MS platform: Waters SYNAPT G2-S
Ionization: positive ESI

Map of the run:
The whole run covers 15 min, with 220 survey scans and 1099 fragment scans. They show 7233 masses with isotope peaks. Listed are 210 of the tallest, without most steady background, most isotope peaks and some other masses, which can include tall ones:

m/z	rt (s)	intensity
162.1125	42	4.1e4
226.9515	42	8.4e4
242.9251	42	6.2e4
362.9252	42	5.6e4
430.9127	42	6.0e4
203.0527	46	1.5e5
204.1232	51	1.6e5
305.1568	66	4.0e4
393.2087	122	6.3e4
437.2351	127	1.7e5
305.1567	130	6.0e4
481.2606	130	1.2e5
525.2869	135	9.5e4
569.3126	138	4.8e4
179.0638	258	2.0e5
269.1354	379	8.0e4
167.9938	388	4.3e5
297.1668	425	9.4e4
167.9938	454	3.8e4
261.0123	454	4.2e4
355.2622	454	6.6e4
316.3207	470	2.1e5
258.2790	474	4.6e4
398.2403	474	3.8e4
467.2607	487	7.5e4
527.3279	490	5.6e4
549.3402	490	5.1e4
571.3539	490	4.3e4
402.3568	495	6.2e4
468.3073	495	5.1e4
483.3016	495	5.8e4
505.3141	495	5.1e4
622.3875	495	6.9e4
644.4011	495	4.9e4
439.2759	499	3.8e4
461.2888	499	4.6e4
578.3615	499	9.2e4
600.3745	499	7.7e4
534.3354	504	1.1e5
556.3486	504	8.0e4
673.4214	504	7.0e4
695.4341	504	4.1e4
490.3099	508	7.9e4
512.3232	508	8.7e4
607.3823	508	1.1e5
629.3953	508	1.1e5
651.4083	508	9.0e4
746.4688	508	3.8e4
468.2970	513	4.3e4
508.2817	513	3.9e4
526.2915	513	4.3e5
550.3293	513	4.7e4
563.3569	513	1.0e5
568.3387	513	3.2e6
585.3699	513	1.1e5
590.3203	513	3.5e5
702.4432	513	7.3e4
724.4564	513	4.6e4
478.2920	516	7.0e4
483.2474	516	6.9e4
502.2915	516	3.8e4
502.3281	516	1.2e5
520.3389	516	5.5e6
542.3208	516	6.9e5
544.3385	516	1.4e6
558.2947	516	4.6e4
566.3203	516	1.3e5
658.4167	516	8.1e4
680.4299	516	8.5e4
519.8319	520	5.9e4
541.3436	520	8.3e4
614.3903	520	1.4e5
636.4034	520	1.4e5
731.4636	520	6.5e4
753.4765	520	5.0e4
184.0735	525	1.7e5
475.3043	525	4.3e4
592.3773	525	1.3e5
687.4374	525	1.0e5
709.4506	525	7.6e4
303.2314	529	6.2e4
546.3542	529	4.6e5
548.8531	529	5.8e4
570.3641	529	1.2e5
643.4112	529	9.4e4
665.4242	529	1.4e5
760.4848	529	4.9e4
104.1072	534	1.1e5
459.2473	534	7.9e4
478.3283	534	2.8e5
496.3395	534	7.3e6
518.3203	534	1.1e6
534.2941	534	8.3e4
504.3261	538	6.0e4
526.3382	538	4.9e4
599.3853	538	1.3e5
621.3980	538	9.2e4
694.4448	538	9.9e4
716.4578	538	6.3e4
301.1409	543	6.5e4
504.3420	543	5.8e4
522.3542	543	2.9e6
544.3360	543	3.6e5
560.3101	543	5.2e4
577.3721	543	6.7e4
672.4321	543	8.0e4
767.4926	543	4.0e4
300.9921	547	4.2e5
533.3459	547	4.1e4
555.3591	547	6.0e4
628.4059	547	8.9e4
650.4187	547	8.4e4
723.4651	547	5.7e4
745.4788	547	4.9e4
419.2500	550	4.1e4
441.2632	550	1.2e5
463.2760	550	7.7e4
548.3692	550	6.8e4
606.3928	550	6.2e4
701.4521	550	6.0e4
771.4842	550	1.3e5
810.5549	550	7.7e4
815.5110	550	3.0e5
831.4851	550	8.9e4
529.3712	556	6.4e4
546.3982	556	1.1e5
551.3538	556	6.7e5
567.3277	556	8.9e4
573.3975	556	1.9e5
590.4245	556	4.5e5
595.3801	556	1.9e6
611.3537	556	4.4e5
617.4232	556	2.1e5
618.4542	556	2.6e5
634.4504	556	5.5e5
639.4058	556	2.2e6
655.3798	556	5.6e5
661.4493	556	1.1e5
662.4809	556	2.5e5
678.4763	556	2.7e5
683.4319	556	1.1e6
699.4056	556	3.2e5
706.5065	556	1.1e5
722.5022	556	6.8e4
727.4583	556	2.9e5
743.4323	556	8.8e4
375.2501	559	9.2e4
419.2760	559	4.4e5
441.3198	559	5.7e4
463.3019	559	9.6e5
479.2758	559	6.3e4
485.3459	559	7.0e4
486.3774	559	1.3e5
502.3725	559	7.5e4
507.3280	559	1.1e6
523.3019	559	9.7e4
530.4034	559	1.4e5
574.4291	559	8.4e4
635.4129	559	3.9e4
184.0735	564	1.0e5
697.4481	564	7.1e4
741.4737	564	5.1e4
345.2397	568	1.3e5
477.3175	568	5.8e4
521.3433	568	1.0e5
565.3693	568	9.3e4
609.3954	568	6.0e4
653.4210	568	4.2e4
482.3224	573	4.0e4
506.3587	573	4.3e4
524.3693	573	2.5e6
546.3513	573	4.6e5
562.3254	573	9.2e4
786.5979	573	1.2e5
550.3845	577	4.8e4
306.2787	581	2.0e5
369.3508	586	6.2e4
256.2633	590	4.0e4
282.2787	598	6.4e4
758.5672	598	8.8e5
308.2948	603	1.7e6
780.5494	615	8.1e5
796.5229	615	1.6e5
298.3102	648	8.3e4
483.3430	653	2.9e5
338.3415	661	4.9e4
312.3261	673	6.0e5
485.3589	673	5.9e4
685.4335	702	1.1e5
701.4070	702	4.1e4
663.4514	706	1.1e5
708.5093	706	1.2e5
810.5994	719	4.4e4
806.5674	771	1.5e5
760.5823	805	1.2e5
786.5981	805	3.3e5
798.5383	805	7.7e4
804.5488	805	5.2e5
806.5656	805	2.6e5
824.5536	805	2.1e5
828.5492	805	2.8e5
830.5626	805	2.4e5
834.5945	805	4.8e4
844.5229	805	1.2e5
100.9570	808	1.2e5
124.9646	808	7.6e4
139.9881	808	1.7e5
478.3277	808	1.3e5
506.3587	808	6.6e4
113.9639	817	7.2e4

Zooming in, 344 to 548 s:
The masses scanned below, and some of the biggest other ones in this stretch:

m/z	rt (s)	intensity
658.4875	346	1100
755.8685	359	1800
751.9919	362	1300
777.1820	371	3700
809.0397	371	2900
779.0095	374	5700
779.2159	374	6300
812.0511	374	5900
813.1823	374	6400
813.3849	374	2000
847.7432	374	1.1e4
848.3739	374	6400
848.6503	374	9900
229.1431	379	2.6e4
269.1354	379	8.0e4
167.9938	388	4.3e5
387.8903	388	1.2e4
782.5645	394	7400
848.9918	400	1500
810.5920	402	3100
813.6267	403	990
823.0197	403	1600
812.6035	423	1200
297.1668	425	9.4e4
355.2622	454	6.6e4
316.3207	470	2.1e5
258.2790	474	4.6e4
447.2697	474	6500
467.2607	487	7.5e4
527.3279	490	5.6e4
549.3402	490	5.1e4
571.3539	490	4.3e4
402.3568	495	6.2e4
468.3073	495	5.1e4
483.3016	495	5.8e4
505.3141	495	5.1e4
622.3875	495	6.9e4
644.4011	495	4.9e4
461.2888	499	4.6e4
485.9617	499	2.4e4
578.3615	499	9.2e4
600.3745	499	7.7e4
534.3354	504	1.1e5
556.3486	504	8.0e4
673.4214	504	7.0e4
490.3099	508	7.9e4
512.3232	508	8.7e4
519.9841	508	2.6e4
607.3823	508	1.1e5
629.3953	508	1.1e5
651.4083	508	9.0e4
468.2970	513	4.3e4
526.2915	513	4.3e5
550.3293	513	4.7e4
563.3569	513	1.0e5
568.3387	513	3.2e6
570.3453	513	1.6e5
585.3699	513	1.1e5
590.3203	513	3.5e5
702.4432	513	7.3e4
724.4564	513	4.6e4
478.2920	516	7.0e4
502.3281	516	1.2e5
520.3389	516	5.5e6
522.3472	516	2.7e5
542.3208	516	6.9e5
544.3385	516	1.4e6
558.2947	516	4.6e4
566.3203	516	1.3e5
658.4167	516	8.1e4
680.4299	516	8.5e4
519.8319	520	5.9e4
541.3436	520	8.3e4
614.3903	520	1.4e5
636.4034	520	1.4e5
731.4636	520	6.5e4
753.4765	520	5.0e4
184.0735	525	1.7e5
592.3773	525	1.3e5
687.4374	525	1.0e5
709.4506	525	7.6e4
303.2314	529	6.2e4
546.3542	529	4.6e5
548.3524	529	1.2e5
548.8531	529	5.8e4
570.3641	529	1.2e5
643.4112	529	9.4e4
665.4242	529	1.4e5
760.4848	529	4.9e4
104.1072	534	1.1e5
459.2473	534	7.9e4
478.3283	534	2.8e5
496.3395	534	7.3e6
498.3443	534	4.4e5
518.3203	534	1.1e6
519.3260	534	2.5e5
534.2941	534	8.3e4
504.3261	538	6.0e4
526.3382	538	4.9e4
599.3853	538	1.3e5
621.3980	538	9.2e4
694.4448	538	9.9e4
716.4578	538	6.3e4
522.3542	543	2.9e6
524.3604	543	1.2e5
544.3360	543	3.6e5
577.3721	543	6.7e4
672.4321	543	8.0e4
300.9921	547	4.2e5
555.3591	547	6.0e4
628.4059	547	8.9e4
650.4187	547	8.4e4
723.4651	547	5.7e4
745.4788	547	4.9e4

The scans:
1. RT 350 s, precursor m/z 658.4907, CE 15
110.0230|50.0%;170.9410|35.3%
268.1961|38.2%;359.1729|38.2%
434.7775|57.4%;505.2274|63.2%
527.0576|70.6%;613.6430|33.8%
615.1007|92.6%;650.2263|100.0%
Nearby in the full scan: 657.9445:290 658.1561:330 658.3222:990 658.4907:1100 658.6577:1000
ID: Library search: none. No confident formula. The spectrum may be mixed.

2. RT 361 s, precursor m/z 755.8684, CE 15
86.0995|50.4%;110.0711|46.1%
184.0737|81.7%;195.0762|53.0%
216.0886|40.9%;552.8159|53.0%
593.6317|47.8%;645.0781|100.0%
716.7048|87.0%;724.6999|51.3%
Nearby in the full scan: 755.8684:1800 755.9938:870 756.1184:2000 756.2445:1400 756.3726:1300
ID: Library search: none. No confident formula. The spectrum may be mixed.

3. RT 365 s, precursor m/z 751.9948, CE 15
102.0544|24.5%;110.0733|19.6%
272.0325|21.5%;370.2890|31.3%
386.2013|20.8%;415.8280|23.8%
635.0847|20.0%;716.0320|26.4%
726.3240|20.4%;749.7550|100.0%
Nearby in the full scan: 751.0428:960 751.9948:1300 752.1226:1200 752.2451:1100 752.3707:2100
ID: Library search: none. No confident formula. The spectrum may be mixed.

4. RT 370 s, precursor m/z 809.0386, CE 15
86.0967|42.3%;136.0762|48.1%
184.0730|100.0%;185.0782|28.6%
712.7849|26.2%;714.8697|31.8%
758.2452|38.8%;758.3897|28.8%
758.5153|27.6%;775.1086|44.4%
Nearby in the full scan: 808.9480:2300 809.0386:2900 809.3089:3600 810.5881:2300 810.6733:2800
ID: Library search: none. No confident formula. The spectrum may be mixed.

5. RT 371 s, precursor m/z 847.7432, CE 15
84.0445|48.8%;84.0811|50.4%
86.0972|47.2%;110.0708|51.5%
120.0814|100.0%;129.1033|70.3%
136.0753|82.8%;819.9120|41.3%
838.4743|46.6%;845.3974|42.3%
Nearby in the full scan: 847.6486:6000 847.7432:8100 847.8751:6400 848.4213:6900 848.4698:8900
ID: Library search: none. No confident formula. The spectrum may be mixed.

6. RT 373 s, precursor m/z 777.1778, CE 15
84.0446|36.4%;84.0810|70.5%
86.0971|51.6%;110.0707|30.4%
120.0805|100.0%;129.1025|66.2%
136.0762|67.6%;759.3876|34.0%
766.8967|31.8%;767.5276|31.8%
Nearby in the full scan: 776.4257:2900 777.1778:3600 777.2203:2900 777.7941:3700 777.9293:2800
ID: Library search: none. No confident formula. The spectrum may be mixed.

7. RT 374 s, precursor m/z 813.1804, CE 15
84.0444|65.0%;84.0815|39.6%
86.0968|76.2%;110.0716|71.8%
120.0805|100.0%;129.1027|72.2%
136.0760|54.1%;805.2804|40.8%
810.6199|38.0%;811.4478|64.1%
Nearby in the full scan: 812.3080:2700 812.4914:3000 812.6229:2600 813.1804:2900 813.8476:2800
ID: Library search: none. No confident formula. The spectrum may be mixed.

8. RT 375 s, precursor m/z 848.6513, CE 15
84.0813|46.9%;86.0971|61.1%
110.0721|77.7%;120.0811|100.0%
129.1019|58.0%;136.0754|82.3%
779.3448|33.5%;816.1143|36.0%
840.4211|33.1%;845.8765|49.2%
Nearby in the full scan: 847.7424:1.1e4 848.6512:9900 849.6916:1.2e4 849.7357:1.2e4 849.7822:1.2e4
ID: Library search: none. No confident formula. The spectrum may be mixed.

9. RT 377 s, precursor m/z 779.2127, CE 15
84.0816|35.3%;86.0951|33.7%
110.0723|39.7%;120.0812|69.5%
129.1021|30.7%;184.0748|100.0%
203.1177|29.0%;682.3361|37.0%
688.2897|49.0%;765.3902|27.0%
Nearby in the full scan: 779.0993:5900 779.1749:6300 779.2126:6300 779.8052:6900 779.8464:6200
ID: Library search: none. No confident formula. The spectrum may be mixed.

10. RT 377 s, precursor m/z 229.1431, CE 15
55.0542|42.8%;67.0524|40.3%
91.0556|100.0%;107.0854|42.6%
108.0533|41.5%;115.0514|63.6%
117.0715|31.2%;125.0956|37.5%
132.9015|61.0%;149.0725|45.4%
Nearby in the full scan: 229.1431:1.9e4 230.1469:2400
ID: Best ion formula, uncertain: C12H21O4+. Some main peaks are unassigned, so the spectrum may be mixed.

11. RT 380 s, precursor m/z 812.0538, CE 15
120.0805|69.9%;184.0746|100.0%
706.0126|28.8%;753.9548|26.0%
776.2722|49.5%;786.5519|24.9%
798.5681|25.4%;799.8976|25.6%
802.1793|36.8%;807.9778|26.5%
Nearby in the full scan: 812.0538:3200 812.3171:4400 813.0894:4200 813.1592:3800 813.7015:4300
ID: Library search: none. No confident formula. The spectrum may be mixed.

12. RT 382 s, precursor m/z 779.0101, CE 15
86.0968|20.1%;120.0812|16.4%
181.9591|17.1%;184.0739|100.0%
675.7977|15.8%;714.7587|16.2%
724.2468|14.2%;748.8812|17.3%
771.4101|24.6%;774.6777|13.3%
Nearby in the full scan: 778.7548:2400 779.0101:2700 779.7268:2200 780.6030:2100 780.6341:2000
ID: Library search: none. No confident formula. The spectrum may be mixed.

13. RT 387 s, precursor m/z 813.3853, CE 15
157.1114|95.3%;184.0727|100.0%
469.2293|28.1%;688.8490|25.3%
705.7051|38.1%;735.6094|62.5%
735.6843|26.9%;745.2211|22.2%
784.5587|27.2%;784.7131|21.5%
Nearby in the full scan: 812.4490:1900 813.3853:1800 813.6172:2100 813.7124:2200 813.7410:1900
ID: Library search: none. No confident formula. The spectrum may be mixed.

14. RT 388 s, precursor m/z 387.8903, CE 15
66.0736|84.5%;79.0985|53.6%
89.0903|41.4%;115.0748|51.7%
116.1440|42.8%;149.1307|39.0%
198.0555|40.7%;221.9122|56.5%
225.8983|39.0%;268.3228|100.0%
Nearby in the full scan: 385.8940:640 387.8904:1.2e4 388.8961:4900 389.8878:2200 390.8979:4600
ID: Reads as inorganic or metal-containing ion. This scan alone may not settle the call. Confidence 0.78.

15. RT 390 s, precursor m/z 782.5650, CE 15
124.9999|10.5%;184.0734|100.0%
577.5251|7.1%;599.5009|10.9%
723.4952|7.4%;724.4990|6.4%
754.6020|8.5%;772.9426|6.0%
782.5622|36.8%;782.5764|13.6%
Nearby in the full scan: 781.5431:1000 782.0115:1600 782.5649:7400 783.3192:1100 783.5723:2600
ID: Best ion formula, uncertain: C42H82NNaO8P+. Confidence 0.84. Likely class: Glycerophospholipids. The spectrum may be mixed.
Peak assignments: 599.5009: C37H68NaO4+; 723.4952: C39H73NaO8P+ (loss of C3H9N); 782.5622: C42H82NNaO8P+ precursor; 782.5764: C42H82NNaO8P+ precursor

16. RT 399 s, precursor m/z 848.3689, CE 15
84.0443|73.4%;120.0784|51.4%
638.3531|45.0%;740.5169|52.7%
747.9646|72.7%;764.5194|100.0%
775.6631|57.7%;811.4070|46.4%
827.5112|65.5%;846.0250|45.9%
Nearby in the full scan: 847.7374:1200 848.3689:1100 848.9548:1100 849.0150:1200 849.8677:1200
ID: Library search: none. No confident formula. The spectrum may be mixed.

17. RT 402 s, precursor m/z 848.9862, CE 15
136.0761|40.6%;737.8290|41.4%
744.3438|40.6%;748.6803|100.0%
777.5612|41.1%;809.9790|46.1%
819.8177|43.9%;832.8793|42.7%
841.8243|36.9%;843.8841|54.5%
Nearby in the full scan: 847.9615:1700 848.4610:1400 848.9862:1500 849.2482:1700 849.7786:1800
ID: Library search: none. No confident formula. The spectrum may be mixed.

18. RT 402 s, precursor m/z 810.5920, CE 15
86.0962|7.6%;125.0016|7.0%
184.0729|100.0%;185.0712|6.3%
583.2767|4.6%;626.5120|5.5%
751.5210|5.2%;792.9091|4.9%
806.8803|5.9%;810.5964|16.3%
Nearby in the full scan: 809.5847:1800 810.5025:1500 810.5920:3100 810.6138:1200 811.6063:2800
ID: Best ion formula, uncertain: C44H86NNaO8P+. This ion alone may not settle the call. Confidence 0.80. The spectrum may be mixed.
Peak assignments: 86.0962: C5H12N+; 810.5964: C44H86NNaO8P+ precursor

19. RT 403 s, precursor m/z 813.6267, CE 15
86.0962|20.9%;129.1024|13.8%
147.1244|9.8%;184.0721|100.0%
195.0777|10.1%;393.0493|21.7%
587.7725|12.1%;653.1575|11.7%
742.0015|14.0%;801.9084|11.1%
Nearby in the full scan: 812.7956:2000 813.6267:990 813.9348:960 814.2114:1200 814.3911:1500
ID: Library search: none. No confident formula. The spectrum may be mixed.

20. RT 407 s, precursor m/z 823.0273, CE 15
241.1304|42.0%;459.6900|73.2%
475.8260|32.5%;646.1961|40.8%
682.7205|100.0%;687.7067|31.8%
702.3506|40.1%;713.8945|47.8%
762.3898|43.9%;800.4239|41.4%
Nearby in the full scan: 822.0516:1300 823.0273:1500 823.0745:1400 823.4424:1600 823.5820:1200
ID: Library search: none. No confident formula. The spectrum may be mixed.

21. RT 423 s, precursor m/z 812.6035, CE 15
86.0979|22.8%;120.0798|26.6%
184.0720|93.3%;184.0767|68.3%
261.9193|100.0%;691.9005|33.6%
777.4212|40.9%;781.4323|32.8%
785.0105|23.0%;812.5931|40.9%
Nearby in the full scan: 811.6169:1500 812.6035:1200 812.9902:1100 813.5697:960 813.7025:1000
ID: Best ion formula, uncertain: C46H85NO8P+. What was isolated is the M+2 isotope of that ion. The spectrum may be mixed.

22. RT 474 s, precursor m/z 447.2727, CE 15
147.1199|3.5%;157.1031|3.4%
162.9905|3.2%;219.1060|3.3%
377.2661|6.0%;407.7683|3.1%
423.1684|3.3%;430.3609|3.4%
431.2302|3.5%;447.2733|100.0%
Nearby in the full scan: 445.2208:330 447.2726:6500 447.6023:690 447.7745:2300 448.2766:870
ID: Reads as multiply charged ion. This ion alone may not settle the call. Confidence 0.90.

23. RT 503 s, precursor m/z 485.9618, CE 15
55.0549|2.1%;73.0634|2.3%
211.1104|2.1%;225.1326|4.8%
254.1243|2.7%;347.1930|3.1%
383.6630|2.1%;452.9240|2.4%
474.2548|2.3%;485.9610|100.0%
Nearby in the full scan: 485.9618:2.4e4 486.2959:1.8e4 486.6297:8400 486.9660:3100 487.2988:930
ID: Reads as multiply charged ion. This ion alone may not settle the call. Confidence 0.90. The spectrum may be mixed.

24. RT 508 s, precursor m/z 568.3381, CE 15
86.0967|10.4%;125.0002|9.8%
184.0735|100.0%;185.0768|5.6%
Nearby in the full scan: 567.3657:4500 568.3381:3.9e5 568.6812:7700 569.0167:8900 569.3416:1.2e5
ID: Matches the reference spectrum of LPC 22:6: C30H50NO7P, ion [M+H]+. Double-bond position and branching are not determined.
Peak assignments: 86.0967: C5H12N+; 125.0002: C2H6O4P+; 184.0735: C5H15NO4P+

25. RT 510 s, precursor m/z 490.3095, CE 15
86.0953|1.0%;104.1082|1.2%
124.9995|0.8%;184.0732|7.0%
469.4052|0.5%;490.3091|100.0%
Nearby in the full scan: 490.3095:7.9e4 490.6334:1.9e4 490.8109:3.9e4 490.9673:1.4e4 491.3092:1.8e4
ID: Reads as multiply charged ion. This ion alone may not settle the call. Confidence 0.90. The spectrum may be mixed.

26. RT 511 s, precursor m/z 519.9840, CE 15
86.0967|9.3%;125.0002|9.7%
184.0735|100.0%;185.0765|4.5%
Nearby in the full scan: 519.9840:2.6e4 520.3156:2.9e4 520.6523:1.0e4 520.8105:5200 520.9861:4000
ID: Reads as multiply charged ion. This ion alone may not settle the call. Confidence 0.90. The spectrum may be mixed.

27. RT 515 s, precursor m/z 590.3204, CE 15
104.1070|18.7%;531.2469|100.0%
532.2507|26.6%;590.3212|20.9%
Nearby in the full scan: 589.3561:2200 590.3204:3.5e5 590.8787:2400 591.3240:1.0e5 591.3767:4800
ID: Elutes with scan 24, and together they fit one molecule, C30H50NO7P, as [M+H]+ there and [M+Na]+ here. A weak lead: LPC 22:6, C30H50NO7P, [M+Na]+. Confidence 0.62.
Peak assignments: 104.1070: C5H14NO+; 531.2469: C27H41NaO7P+ (loss of C3H9N); 590.3212: C30H50NNaO7P+ precursor

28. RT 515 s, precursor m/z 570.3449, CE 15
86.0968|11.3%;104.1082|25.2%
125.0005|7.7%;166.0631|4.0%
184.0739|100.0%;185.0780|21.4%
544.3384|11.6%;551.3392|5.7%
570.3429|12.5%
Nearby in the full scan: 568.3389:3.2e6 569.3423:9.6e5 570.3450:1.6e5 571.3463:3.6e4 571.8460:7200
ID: A weak lead: LPC 22:6, C30H50NO7P, [M+H]+. What was isolated is the M+2 isotope of that ion. Confidence 0.64.

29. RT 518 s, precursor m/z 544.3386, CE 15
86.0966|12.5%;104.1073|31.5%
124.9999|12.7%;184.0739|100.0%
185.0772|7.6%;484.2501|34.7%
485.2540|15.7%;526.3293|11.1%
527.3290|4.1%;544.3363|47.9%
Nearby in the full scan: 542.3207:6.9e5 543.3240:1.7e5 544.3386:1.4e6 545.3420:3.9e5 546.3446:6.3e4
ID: Likely the lipid LPC 20:4 (C28H50NO7P, [M+H]+). Confidence 0.74.
Peak assignments: 86.0966: C5H12N+; 104.1073: C5H14NO+; 124.9999: C2H6O4P+; 184.0739: C5H15NO4P+; 526.3293: C28H49NO6P+ (loss of H2O); 544.3363: C28H51NO7P+ precursor

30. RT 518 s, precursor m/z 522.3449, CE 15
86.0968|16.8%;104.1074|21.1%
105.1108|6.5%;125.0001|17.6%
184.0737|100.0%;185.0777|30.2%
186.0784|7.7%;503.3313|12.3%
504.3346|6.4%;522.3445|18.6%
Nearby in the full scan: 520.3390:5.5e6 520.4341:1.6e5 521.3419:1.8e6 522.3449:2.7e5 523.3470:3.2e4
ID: A weak lead: LPC 18:2, C26H50NO7P, [M+H]+. What was isolated is the M+2 isotope of that ion. Confidence 0.66.

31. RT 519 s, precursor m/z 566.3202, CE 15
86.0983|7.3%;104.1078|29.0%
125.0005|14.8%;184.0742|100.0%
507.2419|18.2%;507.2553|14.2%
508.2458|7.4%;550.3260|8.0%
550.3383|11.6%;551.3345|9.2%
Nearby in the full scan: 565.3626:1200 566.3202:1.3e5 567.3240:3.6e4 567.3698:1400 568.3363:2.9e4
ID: Elutes with scan 29, and the two masses fit one molecule, C28H50NO7P, as [M+H]+ there and [M+Na]+ here. That would make the ion C28H50NNaO7P+.
Peak assignments: 104.1078: C5H14NO+

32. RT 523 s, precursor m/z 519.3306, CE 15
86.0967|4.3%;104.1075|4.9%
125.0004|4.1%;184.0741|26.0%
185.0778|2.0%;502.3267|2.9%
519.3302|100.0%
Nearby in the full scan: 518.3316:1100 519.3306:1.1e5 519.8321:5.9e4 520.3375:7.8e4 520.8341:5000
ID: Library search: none. No confident formula.

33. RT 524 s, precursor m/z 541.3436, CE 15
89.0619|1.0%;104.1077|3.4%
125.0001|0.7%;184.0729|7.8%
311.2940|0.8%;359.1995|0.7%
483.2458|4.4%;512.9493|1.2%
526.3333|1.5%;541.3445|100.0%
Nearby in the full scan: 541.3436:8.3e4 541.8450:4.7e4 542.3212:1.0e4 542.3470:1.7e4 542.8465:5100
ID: Reads as multiply charged ion. This ion alone may not settle the call. Confidence 0.90.

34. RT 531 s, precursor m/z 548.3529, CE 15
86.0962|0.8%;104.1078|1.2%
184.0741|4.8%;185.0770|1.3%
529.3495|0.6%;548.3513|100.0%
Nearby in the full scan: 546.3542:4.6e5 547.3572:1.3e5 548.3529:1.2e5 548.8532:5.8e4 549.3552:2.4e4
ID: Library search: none. No confident formula.

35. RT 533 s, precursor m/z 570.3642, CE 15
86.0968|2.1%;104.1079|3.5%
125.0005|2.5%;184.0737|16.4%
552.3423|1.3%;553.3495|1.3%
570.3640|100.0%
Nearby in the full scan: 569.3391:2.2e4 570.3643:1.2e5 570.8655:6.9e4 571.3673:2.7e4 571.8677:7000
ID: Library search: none. No confident formula.

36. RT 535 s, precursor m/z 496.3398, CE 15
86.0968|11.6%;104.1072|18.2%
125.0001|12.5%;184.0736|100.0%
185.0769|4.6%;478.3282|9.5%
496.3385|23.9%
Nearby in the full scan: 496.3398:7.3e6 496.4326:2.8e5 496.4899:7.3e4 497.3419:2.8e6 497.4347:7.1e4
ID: Level 3: LPC 16:0 | C24H50NO7P | [M+H]+. Branching and the place of the chain on the backbone are not determined.
Peak assignments: 86.0968: C5H12N+; 104.1072: C5H14NO+; 125.0001: C2H6O4P+; 184.0736: C5H15NO4P+; 478.3282: C24H49NO6P+ (loss of H2O); 496.3385: C24H51NO7P+ precursor

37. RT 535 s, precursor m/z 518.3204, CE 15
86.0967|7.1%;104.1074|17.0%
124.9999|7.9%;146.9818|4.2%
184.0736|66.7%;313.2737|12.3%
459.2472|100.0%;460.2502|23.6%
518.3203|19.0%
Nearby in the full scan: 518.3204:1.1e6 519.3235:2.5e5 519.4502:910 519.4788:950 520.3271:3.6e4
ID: Appears at about the same time as scan 36, and the two masses fit one molecule, C24H50NO7P, as [M+H]+ there and [M+Na]+ here. A weak lead: LPC 16:0, C24H50NO7P, [M+Na]+. Confidence 0.65.
Peak assignments: 86.0967: C5H12N+; 104.1074: C5H14NO+; 146.9818: C2H5NaO4P+; 313.2737: C19H37O3+; 459.2472: C21H41NaO7P+ (loss of C3H9N); 518.3203: C24H50NNaO7P+ precursor

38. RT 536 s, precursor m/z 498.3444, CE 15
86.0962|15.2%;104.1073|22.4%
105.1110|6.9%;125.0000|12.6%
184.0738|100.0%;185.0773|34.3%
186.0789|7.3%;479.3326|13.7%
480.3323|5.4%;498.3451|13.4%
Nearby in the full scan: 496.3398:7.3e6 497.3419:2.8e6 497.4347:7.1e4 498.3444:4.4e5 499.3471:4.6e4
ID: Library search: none. No confident formula.

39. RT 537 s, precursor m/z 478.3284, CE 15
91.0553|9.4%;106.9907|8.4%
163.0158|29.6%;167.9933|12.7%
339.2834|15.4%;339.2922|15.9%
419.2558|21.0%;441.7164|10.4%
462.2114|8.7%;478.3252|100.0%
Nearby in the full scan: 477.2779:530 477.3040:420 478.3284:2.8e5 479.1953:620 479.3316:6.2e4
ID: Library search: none. Candidate ion formulas, none certain: C24H49NO6P+, score 0.63. The first would be C24H48NO6P as [M+H]+. Under C24H49NO6P+: peaks explained: 419.2558 C21H40O6P+, 339.2922 C21H39O3+, 163.0158 C5H8O4P+, 91.0553 C7H7+. Losses from the precursor: C3H9N to 419.2558.

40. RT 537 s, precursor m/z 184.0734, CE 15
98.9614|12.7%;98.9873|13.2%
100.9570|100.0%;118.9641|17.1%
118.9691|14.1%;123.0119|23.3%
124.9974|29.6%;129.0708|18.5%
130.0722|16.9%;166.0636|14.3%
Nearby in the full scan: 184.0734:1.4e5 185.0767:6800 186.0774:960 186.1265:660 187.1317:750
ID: Best ion formula, uncertain: C5H15NO4P+. This scan alone may not settle the call. Some main peaks are unassigned, so the spectrum may be mixed.

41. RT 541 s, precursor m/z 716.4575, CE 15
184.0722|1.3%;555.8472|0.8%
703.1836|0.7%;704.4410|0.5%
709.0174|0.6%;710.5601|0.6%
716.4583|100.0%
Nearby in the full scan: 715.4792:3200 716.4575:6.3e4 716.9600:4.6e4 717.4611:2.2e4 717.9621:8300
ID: Reads as multiply charged ion. This ion alone may not settle the call. Confidence 0.90. The spectrum may be mixed.

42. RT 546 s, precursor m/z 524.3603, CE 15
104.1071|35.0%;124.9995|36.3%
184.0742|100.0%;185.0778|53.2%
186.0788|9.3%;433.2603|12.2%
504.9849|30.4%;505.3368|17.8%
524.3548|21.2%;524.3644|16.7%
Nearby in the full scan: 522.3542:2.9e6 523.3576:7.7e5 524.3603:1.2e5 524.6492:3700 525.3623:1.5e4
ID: Best ion formula, uncertain: C26H53NO7P+. What was isolated is the M+2 isotope of that ion. Confidence 0.64.

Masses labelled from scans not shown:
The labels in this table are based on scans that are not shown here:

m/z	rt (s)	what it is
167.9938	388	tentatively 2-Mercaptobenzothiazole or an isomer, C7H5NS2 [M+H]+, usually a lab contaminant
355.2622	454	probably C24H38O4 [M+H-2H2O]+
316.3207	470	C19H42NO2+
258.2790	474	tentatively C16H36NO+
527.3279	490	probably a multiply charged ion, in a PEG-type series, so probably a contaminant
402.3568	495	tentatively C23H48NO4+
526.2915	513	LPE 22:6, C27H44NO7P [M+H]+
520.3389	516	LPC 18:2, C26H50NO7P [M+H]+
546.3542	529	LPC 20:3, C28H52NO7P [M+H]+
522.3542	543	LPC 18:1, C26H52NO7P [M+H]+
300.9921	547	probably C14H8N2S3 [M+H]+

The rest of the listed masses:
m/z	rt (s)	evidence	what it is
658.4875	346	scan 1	unknown
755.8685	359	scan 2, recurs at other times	unknown (perhaps background, or a peak's tail)
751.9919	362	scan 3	unknown
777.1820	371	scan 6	unknown
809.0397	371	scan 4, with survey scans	probably an isotope peak of 808.7079
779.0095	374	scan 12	unknown
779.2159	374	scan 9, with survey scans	probably an isotope peak of 778.8848
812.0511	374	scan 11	unknown
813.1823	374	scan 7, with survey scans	probably an isotope peak of 812.8471
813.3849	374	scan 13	unknown
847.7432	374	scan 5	unknown
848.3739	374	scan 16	unknown
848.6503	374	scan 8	unknown
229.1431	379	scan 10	tentatively C12H21O4+ (the spectrum may be mixed)
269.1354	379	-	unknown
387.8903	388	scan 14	probably an inorganic or metal-containing ion
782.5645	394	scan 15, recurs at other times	tentatively C42H82NNaO8P+ (the spectrum may be mixed) (perhaps background, or a peak's tail)
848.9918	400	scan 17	unknown
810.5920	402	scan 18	tentatively C44H86NNaO8P+ (the spectrum may be mixed)
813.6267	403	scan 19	unknown
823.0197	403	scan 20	unknown
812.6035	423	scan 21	perhaps an isotope peak of C46H85NO8P+
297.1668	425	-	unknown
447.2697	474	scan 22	probably a multiply charged ion
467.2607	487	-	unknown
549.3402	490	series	likely a PEG-type polymer or detergent, in a series with steps of C2H4O
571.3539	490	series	likely a PEG-type polymer or detergent, in a series with steps of C2H4O
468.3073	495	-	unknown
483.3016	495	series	likely a PEG-type polymer or detergent, in a series with steps of C2H4O
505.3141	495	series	likely a PEG-type polymer or detergent, in a series with steps of C2H4O
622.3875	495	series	likely a PEG-type polymer or detergent, in a series with steps of C2H4O
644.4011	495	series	likely a PEG-type polymer or detergent, in a series with steps of C2H4O
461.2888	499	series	likely a PEG-type polymer or detergent, in a series with steps of C2H4O
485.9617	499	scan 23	probably a multiply charged ion, in a PEG-type series, so probably a contaminant
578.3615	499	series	likely a PEG-type polymer or detergent, in a series with steps of C2H4O
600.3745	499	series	likely a PEG-type polymer or detergent, in a series with steps of C2H4O
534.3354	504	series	likely a PEG-type polymer or detergent, in a series with steps of C2H4O
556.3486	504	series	likely a PEG-type polymer or detergent, in a series with steps of C2H4O
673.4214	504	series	likely a PEG-type polymer or detergent, in a series with steps of C2H4O
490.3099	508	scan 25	probably a multiply charged ion, in a PEG-type series, so probably a contaminant
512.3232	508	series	likely a PEG-type polymer or detergent, in a series with steps of C2H4O
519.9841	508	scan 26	probably a multiply charged ion
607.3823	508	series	likely a PEG-type polymer or detergent, in a series with steps of C2H4O
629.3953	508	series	likely a PEG-type polymer or detergent, in a series with steps of C2H4O
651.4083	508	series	likely a PEG-type polymer or detergent, in a series with steps of C2H4O
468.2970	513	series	likely a PEG-type polymer or detergent, in a series with steps of C2H4O
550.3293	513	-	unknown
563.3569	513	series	likely a PEG-type polymer or detergent, in a series with steps of C2H4O
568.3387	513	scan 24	putatively LPC 22:6, C30H50NO7P [M+H]+
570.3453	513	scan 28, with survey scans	probably an isotope peak of 568.3387
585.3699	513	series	likely a PEG-type polymer or detergent, in a series with steps of C2H4O
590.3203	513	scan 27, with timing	probably [M+Na]+ of the molecule that gives 568.3387 (putatively LPC 22:6)
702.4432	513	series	likely a PEG-type polymer or detergent, in a series with steps of C2H4O
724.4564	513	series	likely a PEG-type polymer or detergent, in a series with steps of C2H4O
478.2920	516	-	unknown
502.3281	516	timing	probably [M+H-H2O]+ of the molecule that gives 520.3389 (LPC 18:2)
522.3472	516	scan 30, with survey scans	probably an isotope peak of 520.3389
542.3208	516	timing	probably [M+Na]+ of the molecule that gives 520.3389 (LPC 18:2)
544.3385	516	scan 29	likely LPC 20:4, C28H50NO7P [M+H]+
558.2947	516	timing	probably [M+K]+ of the molecule that gives 520.3389 (LPC 18:2)
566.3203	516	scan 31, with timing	probably [M+Na]+ of the molecule that gives 544.3385 (likely LPC 20:4)
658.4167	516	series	likely a PEG-type polymer or detergent, in a series with steps of C2H4O
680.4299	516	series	likely a PEG-type polymer or detergent, in a series with steps of C2H4O
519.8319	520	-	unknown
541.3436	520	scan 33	probably a multiply charged ion, in a PEG-type series, so probably a contaminant
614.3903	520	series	likely a PEG-type polymer or detergent, in a series with steps of C2H4O
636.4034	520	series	likely a PEG-type polymer or detergent, in a series with steps of C2H4O
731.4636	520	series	likely a PEG-type polymer or detergent, in a series with steps of C2H4O
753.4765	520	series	likely a PEG-type polymer or detergent, in a series with steps of C2H4O
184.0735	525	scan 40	tentatively C5H15NO4P+ (the spectrum may be mixed)
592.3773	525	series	likely a PEG-type polymer or detergent, in a series with steps of C2H4O
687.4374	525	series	likely a PEG-type polymer or detergent, in a series with steps of C2H4O
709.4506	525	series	likely a PEG-type polymer or detergent, in a series with steps of C2H4O
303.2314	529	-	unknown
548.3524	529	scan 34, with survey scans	probably an isotope peak of 546.3542
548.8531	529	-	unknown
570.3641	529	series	likely a PEG-type polymer or detergent, in a series with steps of C2H4O
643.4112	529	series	likely a PEG-type polymer or detergent, in a series with steps of C2H4O
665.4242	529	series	likely a PEG-type polymer or detergent, in a series with steps of C2H4O
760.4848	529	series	likely a PEG-type polymer or detergent, in a series with steps of C2H4O
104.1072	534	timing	probably an in-source fragment of the molecule that gives 496.3395 (LPC 16:0)
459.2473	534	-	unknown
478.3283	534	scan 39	unknown
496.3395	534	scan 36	LPC 16:0, C24H50NO7P [M+H]+
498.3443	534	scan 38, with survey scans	probably an isotope peak of 496.3395
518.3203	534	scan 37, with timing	probably [M+Na]+ of the molecule that gives 496.3395 (LPC 16:0)
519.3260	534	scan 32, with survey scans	probably an isotope peak of 518.3203
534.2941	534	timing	probably [M+K]+ of the molecule that gives 496.3395 (LPC 16:0)
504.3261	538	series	likely a PEG-type polymer or detergent, in a series with steps of C2H4O
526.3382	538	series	likely a PEG-type polymer or detergent, in a series with steps of C2H4O
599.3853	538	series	likely a PEG-type polymer or detergent, in a series with steps of C2H4O
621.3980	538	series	likely a PEG-type polymer or detergent, in a series with steps of C2H4O
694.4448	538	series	likely a PEG-type polymer or detergent, in a series with steps of C2H4O
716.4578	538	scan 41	probably a multiply charged ion, in a PEG-type series, so probably a contaminant
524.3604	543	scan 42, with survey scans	probably an isotope peak of 522.3542
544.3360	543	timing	probably [M+Na]+ of the molecule that gives 522.3542 (LPC 18:1)
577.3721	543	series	likely a PEG-type polymer or detergent, in a series with steps of C2H4O
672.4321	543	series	likely a PEG-type polymer or detergent, in a series with steps of C2H4O
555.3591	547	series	likely a PEG-type polymer or detergent, in a series with steps of C2H4O
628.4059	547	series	likely a PEG-type polymer or detergent, in a series with steps of C2H4O
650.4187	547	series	likely a PEG-type polymer or detergent, in a series with steps of C2H4O
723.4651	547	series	likely a PEG-type polymer or detergent, in a series with steps of C2H4O
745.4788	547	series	likely a PEG-type polymer or detergent, in a series with steps of C2H4O

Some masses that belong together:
- At 513 s, 2 masses probably come from one molecule, putatively LPC 22:6 (C30H50NO7P): 568.3387 [M+H]+ and 590.3203 [M+Na]+.
- At 516 s, 2 masses probably come from one molecule, likely LPC 20:4 (C28H50NO7P): 544.3385 [M+H]+ and 566.3203 [M+Na]+.
- At 516 s, 4 masses probably come from one molecule, LPC 18:2 (C26H50NO7P): 520.3389 [M+H]+, 542.3208 [M+Na]+, 558.2947 [M+K]+ and 502.3281 [M+H-H2O]+.
- At 534 s, 4 masses probably come from one molecule, LPC 16:0 (C24H50NO7P): 496.3395 [M+H]+, 518.3203 [M+Na]+, 534.2941 [M+K]+ and 104.1072 fragment.
- At 543 s, 2 masses probably come from one molecule, LPC 18:1 (C26H52NO7P): 522.3542 [M+H]+ and 544.3360 [M+Na]+.